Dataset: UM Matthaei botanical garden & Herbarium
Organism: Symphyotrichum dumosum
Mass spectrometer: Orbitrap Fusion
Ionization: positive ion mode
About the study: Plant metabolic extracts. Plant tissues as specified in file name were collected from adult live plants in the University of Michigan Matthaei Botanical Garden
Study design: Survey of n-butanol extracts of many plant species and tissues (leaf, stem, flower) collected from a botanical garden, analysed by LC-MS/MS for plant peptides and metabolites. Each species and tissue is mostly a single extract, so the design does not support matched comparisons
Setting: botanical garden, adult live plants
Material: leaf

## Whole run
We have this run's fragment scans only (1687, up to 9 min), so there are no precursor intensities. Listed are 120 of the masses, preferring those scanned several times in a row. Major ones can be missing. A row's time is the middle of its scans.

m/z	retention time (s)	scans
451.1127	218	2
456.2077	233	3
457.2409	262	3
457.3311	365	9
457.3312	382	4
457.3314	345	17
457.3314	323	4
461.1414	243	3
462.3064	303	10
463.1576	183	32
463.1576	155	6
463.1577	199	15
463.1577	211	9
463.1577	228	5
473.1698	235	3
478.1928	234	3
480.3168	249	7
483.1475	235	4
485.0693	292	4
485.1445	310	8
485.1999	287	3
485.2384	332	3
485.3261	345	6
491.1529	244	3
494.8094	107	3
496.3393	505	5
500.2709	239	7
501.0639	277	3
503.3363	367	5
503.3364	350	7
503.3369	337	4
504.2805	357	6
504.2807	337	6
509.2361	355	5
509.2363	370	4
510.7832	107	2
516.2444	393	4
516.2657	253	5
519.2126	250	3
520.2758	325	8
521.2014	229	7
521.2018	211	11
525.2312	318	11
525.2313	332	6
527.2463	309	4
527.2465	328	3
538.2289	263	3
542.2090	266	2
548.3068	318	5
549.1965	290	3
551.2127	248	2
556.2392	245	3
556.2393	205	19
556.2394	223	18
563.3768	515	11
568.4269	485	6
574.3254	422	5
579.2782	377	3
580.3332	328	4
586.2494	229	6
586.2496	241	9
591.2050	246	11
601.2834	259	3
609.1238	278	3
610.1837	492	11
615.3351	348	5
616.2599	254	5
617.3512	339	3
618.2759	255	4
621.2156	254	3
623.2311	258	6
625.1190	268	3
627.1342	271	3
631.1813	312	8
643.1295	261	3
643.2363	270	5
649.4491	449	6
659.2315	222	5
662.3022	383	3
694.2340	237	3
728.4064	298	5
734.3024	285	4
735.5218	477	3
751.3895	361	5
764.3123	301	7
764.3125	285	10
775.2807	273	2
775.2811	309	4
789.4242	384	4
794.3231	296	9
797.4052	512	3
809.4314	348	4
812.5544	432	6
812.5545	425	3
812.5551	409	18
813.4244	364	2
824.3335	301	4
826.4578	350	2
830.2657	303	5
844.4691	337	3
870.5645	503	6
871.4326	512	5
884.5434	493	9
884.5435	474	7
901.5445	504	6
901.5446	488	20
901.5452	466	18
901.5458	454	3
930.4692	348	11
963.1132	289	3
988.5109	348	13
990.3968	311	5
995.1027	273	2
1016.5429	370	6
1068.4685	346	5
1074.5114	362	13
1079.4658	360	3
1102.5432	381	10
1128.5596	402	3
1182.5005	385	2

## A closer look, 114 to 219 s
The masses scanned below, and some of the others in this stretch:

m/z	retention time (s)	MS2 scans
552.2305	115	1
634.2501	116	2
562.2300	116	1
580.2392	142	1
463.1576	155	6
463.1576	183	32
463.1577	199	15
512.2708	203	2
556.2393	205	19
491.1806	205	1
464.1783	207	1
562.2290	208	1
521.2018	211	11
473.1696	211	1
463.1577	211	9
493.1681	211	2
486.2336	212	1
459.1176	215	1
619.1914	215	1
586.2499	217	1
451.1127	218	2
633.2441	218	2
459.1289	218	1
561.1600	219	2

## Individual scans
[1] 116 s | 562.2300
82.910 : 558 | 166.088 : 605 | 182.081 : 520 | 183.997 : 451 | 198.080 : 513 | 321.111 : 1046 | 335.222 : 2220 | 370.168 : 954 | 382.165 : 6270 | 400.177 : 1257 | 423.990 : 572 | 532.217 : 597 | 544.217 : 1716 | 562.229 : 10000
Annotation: Likely formula C28H35NO11 ([M+H]+, ion C28H36NO11+).
Peak formulas, by exact mass:
  562.229 = precursor
  544.217 = C28H34NO10+ loss of H2O
  532.217 = C27H34NO10+ loss of CH2O
  400.177 = C22H26NO6+
  382.165 = C22H24NO5+
  335.222 = C20H31O4+
  321.111 = C20H17O4+
  182.081 = C9H12NO3+

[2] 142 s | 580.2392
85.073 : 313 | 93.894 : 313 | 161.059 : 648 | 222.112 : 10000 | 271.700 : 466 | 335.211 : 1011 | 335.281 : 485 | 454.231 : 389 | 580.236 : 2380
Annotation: Formula candidates: C32H40NO5P2+ 0.08.

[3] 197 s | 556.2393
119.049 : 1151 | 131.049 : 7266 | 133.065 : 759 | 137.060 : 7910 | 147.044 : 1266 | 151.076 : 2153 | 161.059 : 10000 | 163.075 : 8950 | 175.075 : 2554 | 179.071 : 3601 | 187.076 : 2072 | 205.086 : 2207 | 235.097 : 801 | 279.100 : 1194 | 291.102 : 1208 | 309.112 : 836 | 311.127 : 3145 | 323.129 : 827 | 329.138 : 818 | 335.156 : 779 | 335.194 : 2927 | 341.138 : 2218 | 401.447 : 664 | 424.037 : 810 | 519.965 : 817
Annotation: Ion formula C26H38NO12+; adduct and structure open.
Peak formulas, by exact mass:
  329.138 = C19H21O5+
  291.102 = C19H15O3+
  235.097 = C13H15O4+
  205.086 = C12H13O3+
  187.076 = C12H11O2+
  179.071 = C10H11O3+
  175.075 = C11H11O2+
  163.075 = C10H11O2+
  161.059 = C10H9O2+
  151.076 = C9H11O2+
  147.044 = C9H7O2+
  137.060 = C8H9O2+
  133.065 = C9H9O+
  131.049 = C9H7O+
  119.049 = C8H7O+

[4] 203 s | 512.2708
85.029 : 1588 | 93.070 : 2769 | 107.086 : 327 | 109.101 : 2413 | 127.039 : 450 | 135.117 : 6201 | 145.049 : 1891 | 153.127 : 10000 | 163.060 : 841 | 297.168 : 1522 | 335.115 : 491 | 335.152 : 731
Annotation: Likely formula C22H38O12 ([M+NH4]+, ion C22H42NO12+). Likely class: Prenol lipids.
Peak formulas, by exact mass:
  163.060 = C6H11O5+
  153.127 = C10H17O+
  145.049 = C6H9O4+
  135.117 = C10H15+
  127.039 = C6H7O3+
  109.101 = C8H13+
  93.070 = C7H9+
  85.029 = C4H5O2+

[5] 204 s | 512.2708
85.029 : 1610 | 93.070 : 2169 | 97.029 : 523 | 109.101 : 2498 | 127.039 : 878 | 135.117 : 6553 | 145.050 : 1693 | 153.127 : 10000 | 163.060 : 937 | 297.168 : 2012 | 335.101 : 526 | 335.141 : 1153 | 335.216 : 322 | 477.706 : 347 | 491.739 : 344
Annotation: Likely formula C22H38O12 ([M+NH4]+, ion C22H42NO12+).
Peak formulas, by exact mass:
  163.060 = C6H11O5+
  153.127 = C10H17O+
  145.050 = C6H9O4+
  135.117 = C10H15+
  127.039 = C6H7O3+
  109.101 = C8H13+
  97.029 = C5H5O2+
  93.070 = C7H9+
  85.029 = C4H5O2+

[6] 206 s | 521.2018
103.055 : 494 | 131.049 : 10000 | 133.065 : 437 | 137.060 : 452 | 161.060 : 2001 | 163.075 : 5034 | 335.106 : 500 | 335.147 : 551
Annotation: Ion formula C26H33O11+; adduct and structure open.
Peak formulas, by exact mass:
  163.075 = C10H11O2+
  161.060 = C10H9O2+
  137.060 = C8H9O2+
  133.065 = C9H9O+
  131.049 = C9H7O+
  103.055 = C8H7+

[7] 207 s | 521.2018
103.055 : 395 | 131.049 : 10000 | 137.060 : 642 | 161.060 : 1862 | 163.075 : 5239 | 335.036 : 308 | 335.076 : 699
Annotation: Ion formula C26H33O11+; adduct and structure open.
Peak formulas, by exact mass:
  335.076 = C16H15O8+
  163.075 = C10H11O2+
  161.060 = C10H9O2+
  137.060 = C8H9O2+
  131.049 = C9H7O+

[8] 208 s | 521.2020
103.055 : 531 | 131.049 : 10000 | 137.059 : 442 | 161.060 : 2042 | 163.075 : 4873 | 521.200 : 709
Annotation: Ion formula C26H33O11+; adduct and structure open.
Peak formulas, by exact mass:
  521.200 = precursor
  163.075 = C10H11O2+
  161.060 = C10H9O2+
  137.059 = C8H9O2+
  131.049 = C9H7O+
  103.055 = C8H7+

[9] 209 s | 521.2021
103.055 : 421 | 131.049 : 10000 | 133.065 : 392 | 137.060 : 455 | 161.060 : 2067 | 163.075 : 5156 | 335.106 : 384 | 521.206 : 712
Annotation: Ion formula C26H33O11+; adduct and structure open.
Peak formulas, by exact mass:
  521.206 = precursor
  163.075 = C10H11O2+
  161.060 = C10H9O2+
  137.060 = C8H9O2+
  131.049 = C9H7O+
  103.055 = C8H7+

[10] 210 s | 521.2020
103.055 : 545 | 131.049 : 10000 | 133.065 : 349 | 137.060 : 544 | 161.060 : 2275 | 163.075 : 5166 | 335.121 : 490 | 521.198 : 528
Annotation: Ion formula C26H33O11+; adduct and structure open.
Peak formulas, by exact mass:
  521.198 = precursor
  163.075 = C10H11O2+
  161.060 = C10H9O2+
  137.060 = C8H9O2+
  131.049 = C9H7O+
  103.055 = C8H7+

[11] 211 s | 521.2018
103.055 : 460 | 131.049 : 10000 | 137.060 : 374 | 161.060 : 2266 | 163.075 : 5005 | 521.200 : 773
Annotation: Ion formula C26H33O11+; adduct and structure open.
Peak formulas, by exact mass:
  521.200 = precursor
  163.075 = C10H11O2+
  161.060 = C10H9O2+
  131.049 = C9H7O+
  103.055 = C8H7+

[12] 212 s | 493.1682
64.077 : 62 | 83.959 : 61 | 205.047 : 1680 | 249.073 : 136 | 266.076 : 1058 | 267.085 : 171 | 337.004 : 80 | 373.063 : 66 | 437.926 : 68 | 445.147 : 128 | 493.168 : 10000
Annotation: Likely formula C22H30O11 ([M+Na]+, ion C22H30NaO11+).
Peak formulas, by exact mass:
  493.168 = precursor
  445.147 = C21H26NaO9+ loss of CH4O2
  267.085 = C11H16NaO6+
  266.076 = C11H15NaO6+•
  249.073 = C11H14NaO5+
  205.047 = C9H10NaO4+
Possible structures for C22H30O11 [M+Na]+ (probability):
  0.18 COc1cc(C(O)C(CO)Oc2c(OC)cc(C(O)C(O)CO)cc2OC)cc(OC)c1O (in silico)
  0.82 other

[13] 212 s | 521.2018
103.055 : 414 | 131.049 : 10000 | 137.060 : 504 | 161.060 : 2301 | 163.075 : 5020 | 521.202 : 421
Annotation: Ion formula C26H33O11+; adduct and structure open.
Peak formulas, by exact mass:
  521.202 = precursor
  163.075 = C10H11O2+
  161.060 = C10H9O2+
  137.060 = C8H9O2+
  131.049 = C9H7O+
  103.055 = C8H7+

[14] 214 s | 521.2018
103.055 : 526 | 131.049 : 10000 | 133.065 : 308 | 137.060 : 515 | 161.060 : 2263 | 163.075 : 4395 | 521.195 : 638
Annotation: Ion formula C26H33O11+; adduct and structure open.
Peak formulas, by exact mass:
  163.075 = C10H11O2+
  161.060 = C10H9O2+
  137.060 = C8H9O2+
  131.049 = C9H7O+
  103.055 = C8H7+

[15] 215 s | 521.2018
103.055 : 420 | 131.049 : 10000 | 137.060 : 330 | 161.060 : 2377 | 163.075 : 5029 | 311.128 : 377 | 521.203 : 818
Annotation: Ion formula C26H33O11+; adduct and structure open.
Peak formulas, by exact mass:
  521.203 = precursor
  163.075 = C10H11O2+
  161.060 = C10H9O2+
  131.049 = C9H7O+
  103.055 = C8H7+

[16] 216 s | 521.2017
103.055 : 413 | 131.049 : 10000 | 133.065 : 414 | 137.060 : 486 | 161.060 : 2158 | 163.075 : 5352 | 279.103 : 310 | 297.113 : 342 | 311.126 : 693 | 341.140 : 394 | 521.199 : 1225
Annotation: Ion formula C26H33O11+; adduct and structure open.
Peak formulas, by exact mass:
  521.199 = precursor
  163.075 = C10H11O2+
  161.060 = C10H9O2+
  137.060 = C8H9O2+
  133.065 = C9H9O+
  131.049 = C9H7O+
  103.055 = C8H7+

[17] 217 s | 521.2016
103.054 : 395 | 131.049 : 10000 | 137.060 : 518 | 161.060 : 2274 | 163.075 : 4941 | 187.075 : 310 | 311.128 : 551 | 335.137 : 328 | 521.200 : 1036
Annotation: Ion formula C26H33O11+; adduct and structure open.
Peak formulas, by exact mass:
  521.200 = precursor
  311.128 = C19H19O4+
  163.075 = C10H11O2+
  161.060 = C10H9O2+
  137.060 = C8H9O2+
  131.049 = C9H7O+

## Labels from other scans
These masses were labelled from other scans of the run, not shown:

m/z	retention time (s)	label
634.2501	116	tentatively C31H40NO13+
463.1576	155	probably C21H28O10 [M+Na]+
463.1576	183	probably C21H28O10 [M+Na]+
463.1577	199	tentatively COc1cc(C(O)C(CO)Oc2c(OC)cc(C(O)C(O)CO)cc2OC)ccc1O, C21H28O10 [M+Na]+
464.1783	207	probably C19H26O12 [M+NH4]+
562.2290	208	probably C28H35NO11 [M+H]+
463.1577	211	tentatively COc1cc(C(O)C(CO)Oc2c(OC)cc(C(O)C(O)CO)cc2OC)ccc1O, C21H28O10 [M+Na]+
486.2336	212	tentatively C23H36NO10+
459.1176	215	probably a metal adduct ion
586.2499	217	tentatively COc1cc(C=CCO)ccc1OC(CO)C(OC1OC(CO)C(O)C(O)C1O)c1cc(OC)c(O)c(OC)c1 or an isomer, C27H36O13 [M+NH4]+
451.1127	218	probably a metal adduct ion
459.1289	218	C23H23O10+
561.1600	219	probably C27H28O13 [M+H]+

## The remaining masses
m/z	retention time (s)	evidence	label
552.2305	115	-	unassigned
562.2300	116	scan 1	probably C28H35NO11 [M+H]+
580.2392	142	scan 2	unassigned
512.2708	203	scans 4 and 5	probably C22H38O12 [M+NH4]+
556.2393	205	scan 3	C26H38NO12+
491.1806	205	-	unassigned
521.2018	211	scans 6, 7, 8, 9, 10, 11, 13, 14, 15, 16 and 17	C26H33O11+
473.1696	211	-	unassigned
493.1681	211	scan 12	probably C22H30O11 [M+Na]+
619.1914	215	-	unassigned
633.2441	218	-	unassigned